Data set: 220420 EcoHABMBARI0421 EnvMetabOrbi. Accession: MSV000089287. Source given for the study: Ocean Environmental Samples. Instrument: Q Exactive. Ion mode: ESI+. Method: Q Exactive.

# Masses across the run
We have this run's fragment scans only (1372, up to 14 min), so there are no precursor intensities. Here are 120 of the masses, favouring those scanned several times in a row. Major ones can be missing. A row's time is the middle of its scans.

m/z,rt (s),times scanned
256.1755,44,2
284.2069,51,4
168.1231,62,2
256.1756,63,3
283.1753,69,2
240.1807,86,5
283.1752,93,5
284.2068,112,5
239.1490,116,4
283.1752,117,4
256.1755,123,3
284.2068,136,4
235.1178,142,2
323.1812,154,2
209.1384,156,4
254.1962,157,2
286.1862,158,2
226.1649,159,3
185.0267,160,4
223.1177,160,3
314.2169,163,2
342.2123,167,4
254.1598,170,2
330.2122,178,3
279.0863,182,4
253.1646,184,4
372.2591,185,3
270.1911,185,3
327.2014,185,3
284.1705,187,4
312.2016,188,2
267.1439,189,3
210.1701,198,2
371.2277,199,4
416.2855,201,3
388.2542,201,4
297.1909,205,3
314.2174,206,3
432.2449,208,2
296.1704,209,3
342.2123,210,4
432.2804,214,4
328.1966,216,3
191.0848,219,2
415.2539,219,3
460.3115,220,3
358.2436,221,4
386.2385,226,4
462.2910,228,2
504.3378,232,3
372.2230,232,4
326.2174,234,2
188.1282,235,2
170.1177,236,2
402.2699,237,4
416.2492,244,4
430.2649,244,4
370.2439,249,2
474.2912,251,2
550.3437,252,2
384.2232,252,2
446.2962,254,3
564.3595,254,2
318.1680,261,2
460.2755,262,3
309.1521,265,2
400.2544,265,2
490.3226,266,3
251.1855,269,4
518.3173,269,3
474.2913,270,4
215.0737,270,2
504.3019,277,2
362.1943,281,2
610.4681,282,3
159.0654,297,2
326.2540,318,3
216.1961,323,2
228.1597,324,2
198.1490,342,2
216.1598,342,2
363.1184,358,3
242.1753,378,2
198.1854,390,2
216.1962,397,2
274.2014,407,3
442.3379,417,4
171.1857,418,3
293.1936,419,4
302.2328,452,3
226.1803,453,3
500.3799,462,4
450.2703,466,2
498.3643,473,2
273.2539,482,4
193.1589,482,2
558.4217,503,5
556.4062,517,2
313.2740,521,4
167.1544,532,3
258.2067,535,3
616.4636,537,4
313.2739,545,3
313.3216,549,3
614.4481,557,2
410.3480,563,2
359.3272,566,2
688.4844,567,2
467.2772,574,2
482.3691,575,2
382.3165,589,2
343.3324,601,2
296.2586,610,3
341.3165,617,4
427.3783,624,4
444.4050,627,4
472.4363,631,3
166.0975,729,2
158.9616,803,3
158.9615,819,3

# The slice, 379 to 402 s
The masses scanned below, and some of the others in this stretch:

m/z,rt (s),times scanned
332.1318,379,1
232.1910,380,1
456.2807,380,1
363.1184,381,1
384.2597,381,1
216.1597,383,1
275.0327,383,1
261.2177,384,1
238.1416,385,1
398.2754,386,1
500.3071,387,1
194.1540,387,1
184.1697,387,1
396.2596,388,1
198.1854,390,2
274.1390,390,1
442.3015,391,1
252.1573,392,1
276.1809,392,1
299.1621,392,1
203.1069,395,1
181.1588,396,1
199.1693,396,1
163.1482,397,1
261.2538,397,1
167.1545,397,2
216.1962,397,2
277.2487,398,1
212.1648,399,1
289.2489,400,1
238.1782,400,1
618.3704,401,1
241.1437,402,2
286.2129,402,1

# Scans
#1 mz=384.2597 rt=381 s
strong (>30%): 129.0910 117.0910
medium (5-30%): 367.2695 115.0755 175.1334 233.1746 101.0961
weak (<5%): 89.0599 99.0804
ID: Ranked ion formulas (unconfirmed): C17H38NO8+ 0.69. The first would be C17H34O8 as [M+NH4]+. Under C17H38NO8+: fragments: 233.1746 C12H25O4+, 175.1334 C9H19O3+, 129.0910 C7H13O2+, 117.0910 C6H13O2+, 115.0755 C6H11O2+, 101.0961 C6H13O+, 99.0804 C6H11O+, 89.0599 C4H9O2+. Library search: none.

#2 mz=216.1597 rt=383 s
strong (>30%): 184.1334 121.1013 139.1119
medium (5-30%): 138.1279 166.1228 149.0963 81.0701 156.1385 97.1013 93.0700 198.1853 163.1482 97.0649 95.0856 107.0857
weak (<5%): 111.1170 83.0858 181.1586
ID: Composition C11H22NO3+; not identified further. (p = 1.00). Likely class: Fatty Acyls.
Peak assignments:
  m/z 184.1334 C10H18NO2+ (loss of CH4O)
  m/z 166.1228 C10H16NO+
  m/z 156.1385 C9H18NO+ (loss of C2H4O2)
  m/z 149.0963 C10H13O+
  m/z 139.1119 C9H15O+ (loss of C2H7NO2)
  m/z 138.1279 C9H16N+ (loss of C2H6O3)
  m/z 121.1013 C9H13+
  m/z 111.1170 C8H15+
  m/z 107.0857 C8H11+
  m/z 97.1013 C7H13+
  m/z 97.0649 C6H9O+
  m/z 95.0856 C7H11+
  m/z 93.0700 C7H9+
  m/z 83.0858 C6H11+
  m/z 81.0701 C6H9+

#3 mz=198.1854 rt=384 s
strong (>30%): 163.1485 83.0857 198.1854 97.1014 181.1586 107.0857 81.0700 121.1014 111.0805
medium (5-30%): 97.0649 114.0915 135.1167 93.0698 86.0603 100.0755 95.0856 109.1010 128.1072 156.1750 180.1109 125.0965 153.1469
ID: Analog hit: 3-hydroxylauric acid | CCCCCCCCCC(O)CC(=O)O | [M+H-H2O]+ | delta -0.9840 | +HN -O. (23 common, 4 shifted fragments) Ion formula C12H24NO+. Reads as O replaced by NH (such as acid to amide).
Peak assignments:
  m/z 198.1854 C12H24NO+ (precursor)
  m/z 181.1586 C12H21O+ (loss of NH3)
  m/z 163.1485 C12H19+ (loss of H2O + NH3)
  m/z 135.1167 C10H15+
  m/z 128.1072 C7H14NO+ (loss of C5H10)
  m/z 125.0965 C8H13O+ (loss of C4H11N)
  m/z 121.1014 C9H13+
  m/z 114.0915 C6H12NO+ (loss of C6H12)
  m/z 111.0805 C7H11O+ (loss of C5H13N)
  m/z 109.1010 C8H13+ (loss of C4H11NO)
  m/z 107.0857 C8H11+
  m/z 100.0755 C5H10NO+ (loss of C7H14)
  m/z 97.1014 C7H13+
  m/z 97.0649 C6H9O+
  m/z 95.0856 C7H11+
  m/z 93.0698 C7H9+
  m/z 86.0603 C4H8NO+
  m/z 83.0857 C6H11+
  m/z 81.0700 C6H9+

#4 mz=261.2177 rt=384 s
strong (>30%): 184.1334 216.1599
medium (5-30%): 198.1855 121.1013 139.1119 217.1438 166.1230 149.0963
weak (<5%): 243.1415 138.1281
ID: Losses from the precursor: C2H7N to 216.1599. Small ions: 139.1119 C9H15O+. Ranked ion formulas (unconfirmed): C13H29N2O3+ 0.37. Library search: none.

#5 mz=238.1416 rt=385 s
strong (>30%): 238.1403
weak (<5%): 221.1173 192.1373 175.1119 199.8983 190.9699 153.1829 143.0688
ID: Composition C11H21NNaO3+; not identified further. This ion alone may not settle the call.

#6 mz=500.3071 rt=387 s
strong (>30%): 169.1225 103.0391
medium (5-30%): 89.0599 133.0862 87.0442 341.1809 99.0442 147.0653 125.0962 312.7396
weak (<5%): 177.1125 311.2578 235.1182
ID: Likely formula C22H42O11 ([M+NH4]+, ion C22H46NO11+). (p = 0.96). Likely class: Carboxylic acids and derivatives.
Peak assignments:
  m/z 341.1809 C14H29O9+
  m/z 311.2578 C19H35O3+
  m/z 235.1182 C10H19O6+
  m/z 177.1125 C8H17O4+
  m/z 169.1225 C10H17O2+
  m/z 147.0653 C6H11O4+
  m/z 133.0862 C6H13O3+
  m/z 125.0962 C8H13O+
  m/z 103.0391 C4H7O3+
  m/z 99.0442 C5H7O2+
  m/z 89.0599 C4H9O2+
  m/z 87.0442 C4H7O2+

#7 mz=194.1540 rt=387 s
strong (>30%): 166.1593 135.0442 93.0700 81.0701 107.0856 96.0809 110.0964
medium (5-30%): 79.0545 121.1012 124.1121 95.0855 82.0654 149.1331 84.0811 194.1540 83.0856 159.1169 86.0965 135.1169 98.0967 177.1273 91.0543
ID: Composition C12H20NO+; not identified further. (p = 1.00).
Peak assignments:
  m/z 194.1540 C12H20NO+ (precursor)
  m/z 177.1273 C12H17O+ (loss of NH3)
  m/z 166.1593 C11H20N+ (loss of CO)
  m/z 159.1169 C12H15+ (loss of H2O + NH3)
  m/z 149.1331 C11H17+ (loss of CH3NO)
  m/z 135.1169 C10H15+ (loss of C2H5NO)
  m/z 124.1121 C8H14N+ (loss of C4H6O)
  m/z 121.1012 C9H13+ (loss of C3H7NO)
  m/z 110.0964 C7H12N+ (loss of C5H8O)
  m/z 107.0856 C8H11+ (loss of C4H9NO)
  m/z 98.0967 C6H12N+ (loss of C6H8O)
  m/z 96.0809 C6H10N+ (loss of C6H10O)
  m/z 95.0855 C7H11+ (loss of C5H9NO)
  m/z 93.0700 C7H9+
  m/z 91.0543 C7H7+
  m/z 86.0965 C5H12N+
  m/z 84.0811 C5H10N+
  m/z 83.0856 C6H11+
  m/z 82.0654 C5H8N+
  m/z 81.0701 C6H9+
  m/z 79.0545 C6H7+

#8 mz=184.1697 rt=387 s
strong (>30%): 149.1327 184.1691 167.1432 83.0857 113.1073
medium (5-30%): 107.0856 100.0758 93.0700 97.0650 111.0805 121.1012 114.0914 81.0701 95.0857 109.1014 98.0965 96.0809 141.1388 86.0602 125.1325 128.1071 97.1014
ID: Composition C11H22NO+; not identified further. (p = 1.00).
Candidates for C11H23NO2 [M+H-H2O]+, with the chance of each:
  3-hydroxyundecanamide, CCCCCCCCC(O)CC(N)=O: 0.05
  something else: 0.95
Peak assignments:
  m/z 184.1691 C11H22NO+ (precursor)
  m/z 167.1432 C11H19O+ (loss of NH3)
  m/z 149.1327 C11H17+ (loss of H2O + NH3)
  m/z 128.1071 C7H14NO+ (loss of C4H8)
  m/z 125.1325 C9H17+ (loss of C2H5NO)
  m/z 121.1012 C9H13+
  m/z 114.0914 C6H12NO+ (loss of C5H10)
  m/z 111.0805 C7H11O+ (loss of C4H11N)
  m/z 109.1014 C8H13+ (loss of C3H9NO)
  m/z 107.0856 C8H11+
  m/z 100.0758 C5H10NO+ (loss of C6H12)
  m/z 98.0965 C6H12N+ (loss of C5H10O)
  m/z 97.1014 C7H13+ (loss of C4H9NO)
  m/z 97.0650 C6H9O+ (loss of C5H13N)
  m/z 96.0809 C6H10N+ (loss of C5H12O)
  m/z 95.0857 C7H11+ (loss of C4H11NO)
  m/z 93.0700 C7H9+
  m/z 86.0602 C4H8NO+ (loss of C7H14)
  m/z 83.0857 C6H11+
  m/z 81.0701 C6H9+

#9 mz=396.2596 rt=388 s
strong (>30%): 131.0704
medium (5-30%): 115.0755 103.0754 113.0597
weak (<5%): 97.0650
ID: Tentative composition C18H38NO8+. (p = 0.65).
Peak assignments:
  m/z 131.0704 C6H11O3+
  m/z 115.0755 C6H11O2+
  m/z 113.0597 C6H9O2+
  m/z 103.0754 C5H11O2+
  m/z 97.0650 C6H9O+

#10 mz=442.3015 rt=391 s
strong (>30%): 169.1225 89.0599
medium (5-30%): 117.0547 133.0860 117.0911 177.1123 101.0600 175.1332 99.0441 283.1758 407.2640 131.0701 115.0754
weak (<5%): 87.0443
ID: Likely formula C20H40O9 ([M+NH4]+, ion C20H44NO9+). (p = 0.96).
Peak assignments:
  m/z 407.2640 C20H39O8+ (loss of H2O + NH3)
  m/z 283.1758 C12H27O7+
  m/z 177.1123 C8H17O4+
  m/z 175.1332 C9H19O3+
  m/z 169.1225 C10H17O2+
  m/z 133.0860 C6H13O3+
  m/z 131.0701 C6H11O3+
  m/z 117.0911 C6H13O2+
  m/z 117.0547 C5H9O3+
  m/z 115.0754 C6H11O2+
  m/z 101.0600 C5H9O2+
  m/z 99.0441 C5H7O2+
  m/z 89.0599 C4H9O2+
  m/z 87.0443 C4H7O2+

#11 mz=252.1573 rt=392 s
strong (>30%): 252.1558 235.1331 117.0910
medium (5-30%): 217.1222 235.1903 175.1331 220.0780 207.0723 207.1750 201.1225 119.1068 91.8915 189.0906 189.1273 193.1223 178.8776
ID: Composition C12H23NNaO3+; not identified further. This ion alone may not settle the call.

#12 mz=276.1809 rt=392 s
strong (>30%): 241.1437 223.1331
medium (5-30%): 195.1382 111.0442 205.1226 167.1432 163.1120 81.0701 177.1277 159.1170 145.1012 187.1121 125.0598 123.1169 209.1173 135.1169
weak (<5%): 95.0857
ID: Level 3: related to the [M+NH4]+ ion of 4-Oxododecanedioic acid, O=C(O)CCCCCCCC(=O)CCC(=O)O, with +CH2 (+14.0157 Da). 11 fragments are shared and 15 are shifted. Formula C13H22O5, [M+NH4]+. The formula is firmer than the structure.
Peak assignments:
  m/z 241.1437 C13H21O4+ (loss of H2O + NH3)
  m/z 223.1331 C13H19O3+ (loss of 2 H2O + NH3)
  m/z 209.1173 C12H17O3+
  m/z 205.1226 C13H17O2+
  m/z 195.1382 C12H19O2+
  m/z 187.1121 C13H15O+
  m/z 177.1277 C12H17O+
  m/z 167.1432 C11H19O+
  m/z 163.1120 C11H15O+
  m/z 159.1170 C12H15+
  m/z 145.1012 C11H13+
  m/z 135.1169 C10H15+
  m/z 125.0598 C7H9O2+
  m/z 123.1169 C9H15+
  m/z 111.0442 C6H7O2+
  m/z 95.0857 C7H11+

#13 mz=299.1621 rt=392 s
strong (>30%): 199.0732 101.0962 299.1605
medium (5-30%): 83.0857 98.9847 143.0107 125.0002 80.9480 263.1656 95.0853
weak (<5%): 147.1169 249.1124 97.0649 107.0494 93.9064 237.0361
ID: Likely Bis(2-butoxyethyl) hydrogen phosphate, CCCCOCCOP(=O)(O)OCCOCCCC or a close isomer (C12H27O6P, [M+H]+). (p = 0.82). Likely class: Organic phosphoric acids and derivatives.
Candidates for C12H27O6P [M+H]+, with the chance of each:
  Bis(2-butoxyethyl) hydrogen phosphate, CCCCOCCOP(=O)(O)OCCOCCCC: 0.39
  something else: 0.61
Peak assignments:
  m/z 299.1605 C12H28O6P+ (precursor)
  m/z 199.0732 C6H16O5P+
  m/z 147.1169 C11H15+
  m/z 143.0107 C2H8O5P+
  m/z 125.0002 C2H6O4P+
  m/z 107.0494 C7H7O+
  m/z 101.0962 C6H13O+
  m/z 98.9847 H4O4P+
  m/z 97.0649 C6H9O+
  m/z 95.0853 C7H11+
  m/z 83.0857 C6H11+

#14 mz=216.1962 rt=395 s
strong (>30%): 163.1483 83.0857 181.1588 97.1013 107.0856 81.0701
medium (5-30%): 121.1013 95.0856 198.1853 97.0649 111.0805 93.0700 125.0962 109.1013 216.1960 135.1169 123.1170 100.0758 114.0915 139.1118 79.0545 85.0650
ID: Composition C12H26NO2+; not identified further. (p = 1.00).
Peak assignments:
  m/z 216.1960 C12H26NO2+ (precursor)
  m/z 198.1853 C12H24NO+ (loss of H2O)
  m/z 181.1588 C12H21O+ (loss of H2O + NH3)
  m/z 163.1483 C12H19+ (loss of 2 H2O + NH3)
  m/z 139.1118 C9H15O+
  m/z 135.1169 C10H15+
  m/z 123.1170 C9H15+
  m/z 121.1013 C9H13+
  m/z 114.0915 C6H12NO+
  m/z 111.0805 C7H11O+
  m/z 109.1013 C8H13+
  m/z 107.0856 C8H11+
  m/z 100.0758 C5H10NO+
  m/z 97.1013 C7H13+
  m/z 97.0649 C6H9O+
  m/z 95.0856 C7H11+
  m/z 93.0700 C7H9+
  m/z 85.0650 C5H9O+
  m/z 83.0857 C6H11+
  m/z 81.0701 C6H9+
  m/z 79.0545 C6H7+

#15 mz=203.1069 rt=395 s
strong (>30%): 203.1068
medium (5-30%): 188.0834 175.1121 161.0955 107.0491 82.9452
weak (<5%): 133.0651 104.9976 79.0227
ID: Composition C13H15O2+; not identified further. (p = 0.99).
Peak assignments:
  m/z 203.1068 C13H15O2+ (precursor)
  m/z 188.0834 C12H12O2+•
  m/z 175.1121 C12H15O+ (loss of CO)
  m/z 161.0955 C11H13O+ (loss of C2H2O)
  m/z 133.0651 C9H9O+ (loss of C4H6O)
  m/z 107.0491 C7H7O+ (loss of C6H8O)

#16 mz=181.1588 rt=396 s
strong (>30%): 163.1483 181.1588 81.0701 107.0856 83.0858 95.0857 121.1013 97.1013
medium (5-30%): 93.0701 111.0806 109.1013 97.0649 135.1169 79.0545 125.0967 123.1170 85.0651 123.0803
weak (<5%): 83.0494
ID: Composition C12H21O+; not identified further. (p = 1.00).
Peak assignments:
  m/z 181.1588 C12H21O+ (precursor)
  m/z 163.1483 C12H19+ (loss of H2O)
  m/z 135.1169 C10H15+ (loss of C2H6O)
  m/z 125.0967 C8H13O+ (loss of C4H8)
  m/z 123.1170 C9H15+ (loss of C3H6O)
  m/z 123.0803 C8H11O+ (loss of C4H10)
  m/z 121.1013 C9H13+ (loss of C3H8O)
  m/z 111.0806 C7H11O+ (loss of C5H10)
  m/z 109.1013 C8H13+ (loss of C4H8O)
  m/z 107.0856 C8H11+ (loss of C4H10O)
  m/z 97.1013 C7H13+ (loss of C5H8O)
  m/z 97.0649 C6H9O+ (loss of C6H12)
  m/z 95.0857 C7H11+ (loss of C5H10O)
  m/z 93.0701 C7H9+ (loss of C5H12O)
  m/z 85.0651 C5H9O+ (loss of C7H12)
  m/z 83.0858 C6H11+ (loss of C6H10O)
  m/z 83.0494 C5H7O+ (loss of C7H14)
  m/z 81.0701 C6H9+
  m/z 79.0545 C6H7+

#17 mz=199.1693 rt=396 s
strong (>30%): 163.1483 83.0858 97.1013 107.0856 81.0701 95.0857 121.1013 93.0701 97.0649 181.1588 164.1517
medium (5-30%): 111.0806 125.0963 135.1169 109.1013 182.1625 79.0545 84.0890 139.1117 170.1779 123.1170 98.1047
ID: [M+H]+ of C12H22O2; best candidate, uncertain: 5-Dodecanolide, CCCCCCCC1CCCC(=O)O1. (p = 0.69). Likely class: Lactones.
Candidates for C12H22O2 [M+H]+, with the chance of each:
  5-Dodecanolide, CCCCCCCC1CCCC(=O)O1: 0.69
  gamma-Dodecalactone, CCCCCCCCC1CCC(=O)O1: 0.05
  7-Hexyloxepan-2-one, CCCCCCC1CCCCC(=O)O1: 0.05
  something else: 0.21
Peak assignments:
  m/z 181.1588 C12H21O+ (loss of H2O)
  m/z 163.1483 C12H19+ (loss of 2 H2O)
  m/z 139.1117 C9H15O+ (loss of C3H8O)
  m/z 135.1169 C10H15+
  m/z 125.0963 C8H13O+ (loss of C4H10O)
  m/z 123.1170 C9H15+ (loss of C3H8O2)
  m/z 121.1013 C9H13+
  m/z 111.0806 C7H11O+ (loss of C5H12O)
  m/z 109.1013 C8H13+ (loss of C4H10O2)
  m/z 107.0856 C8H11+
  m/z 97.1013 C7H13+
  m/z 97.0649 C6H9O+
  m/z 95.0857 C7H11+
  m/z 93.0701 C7H9+
  m/z 83.0858 C6H11+
  m/z 81.0701 C6H9+
  m/z 79.0545 C6H7+

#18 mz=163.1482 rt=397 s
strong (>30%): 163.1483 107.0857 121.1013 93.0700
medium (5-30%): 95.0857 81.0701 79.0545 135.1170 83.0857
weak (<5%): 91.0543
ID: Comes out with scan 17, and the two masses fit one molecule, C12H22O2, as [M+H]+ there and [M+H-2H2O]+ here. That would make the ion C12H19+.
Peak assignments:
  m/z 163.1483 C12H19+ (precursor)
  m/z 135.1170 C10H15+ (loss of C2H4)
  m/z 121.1013 C9H13+ (loss of C3H6)
  m/z 107.0857 C8H11+ (loss of C4H8)
  m/z 95.0857 C7H11+ (loss of C5H8)
  m/z 93.0700 C7H9+ (loss of C5H10)
  m/z 91.0543 C7H7+ (loss of C5H12)
  m/z 83.0857 C6H11+ (loss of C6H8)
  m/z 81.0701 C6H9+ (loss of C6H10)
  m/z 79.0545 C6H7+ (loss of C6H12)

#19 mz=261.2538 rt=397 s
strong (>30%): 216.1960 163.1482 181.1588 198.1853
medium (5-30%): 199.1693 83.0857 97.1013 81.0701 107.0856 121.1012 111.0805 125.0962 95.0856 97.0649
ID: Tentative composition C14H33N2O2+. (p = 0.53).
Peak assignments:
  m/z 216.1960 C12H26NO2+ (loss of C2H7N)
  m/z 198.1853 C12H24NO+
  m/z 125.0962 C8H13O+
  m/z 121.1012 C9H13+
  m/z 111.0805 C7H11O+
  m/z 107.0856 C8H11+
  m/z 97.1013 C7H13+
  m/z 97.0649 C6H9O+
  m/z 95.0856 C7H11+
  m/z 83.0857 C6H11+
  m/z 81.0701 C6H9+

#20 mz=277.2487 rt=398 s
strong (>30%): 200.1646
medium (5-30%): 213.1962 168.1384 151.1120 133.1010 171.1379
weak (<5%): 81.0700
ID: Ranked ion formulas (unconfirmed): C14H33N2O3+ 0.41. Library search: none.

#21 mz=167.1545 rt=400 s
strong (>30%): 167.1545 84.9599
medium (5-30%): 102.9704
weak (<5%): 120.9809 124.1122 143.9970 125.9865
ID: Tentative composition C10H19N2+. This spectrum alone may not be enough to confirm it.

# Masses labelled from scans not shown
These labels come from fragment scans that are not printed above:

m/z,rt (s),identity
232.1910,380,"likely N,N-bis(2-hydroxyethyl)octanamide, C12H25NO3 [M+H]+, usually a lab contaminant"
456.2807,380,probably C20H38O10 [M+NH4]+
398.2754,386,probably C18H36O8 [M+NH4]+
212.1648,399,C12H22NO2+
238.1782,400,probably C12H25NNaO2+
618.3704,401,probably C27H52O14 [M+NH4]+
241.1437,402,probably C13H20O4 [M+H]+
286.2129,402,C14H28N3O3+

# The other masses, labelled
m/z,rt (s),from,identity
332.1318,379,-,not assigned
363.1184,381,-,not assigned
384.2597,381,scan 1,not assigned
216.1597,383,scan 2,C11H22NO3+
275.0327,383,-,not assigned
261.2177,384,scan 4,not assigned
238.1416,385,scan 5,probably C11H21NNaO3+
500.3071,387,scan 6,probably C22H42O11 [M+NH4]+
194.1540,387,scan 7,C12H20NO+
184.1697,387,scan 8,C11H22NO+
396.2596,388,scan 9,tentatively C18H38NO8+
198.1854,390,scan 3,C12H24NO+
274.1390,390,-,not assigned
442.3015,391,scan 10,probably C20H40O9 [M+NH4]+
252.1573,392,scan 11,probably C12H23NNaO3+
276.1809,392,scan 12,probably C13H22O5 [M+NH4]+
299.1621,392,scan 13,"likely Bis(2-butoxyethyl) hydrogen phosphate or an isomer, C12H27O6P [M+H]+, usually a lab contaminant"
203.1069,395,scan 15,C13H15O2+
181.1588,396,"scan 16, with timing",probably [M+H-H2O]+ of the molecule that gives 199.1693 (tentatively 5-Dodecanolide)
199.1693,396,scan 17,"tentatively 5-Dodecanolide, C12H22O2 [M+H]+"
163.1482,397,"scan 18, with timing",probably [M+H-2H2O]+ of the molecule that gives 199.1693 (tentatively 5-Dodecanolide)
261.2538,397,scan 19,tentatively C14H33N2O2+
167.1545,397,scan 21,tentatively C10H19N2+
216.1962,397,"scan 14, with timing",probably [M+NH4]+ of the molecule that gives 199.1693 (tentatively 5-Dodecanolide)
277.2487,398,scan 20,not assigned
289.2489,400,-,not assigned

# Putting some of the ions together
- At 396 s, 4 masses probably come from one molecule, tentatively 5-Dodecanolide (C12H22O2): 199.1693 [M+H]+, 216.1962 [M+NH4]+, 181.1588 [M+H-H2O]+ and 163.1482 [M+H-2H2O]+.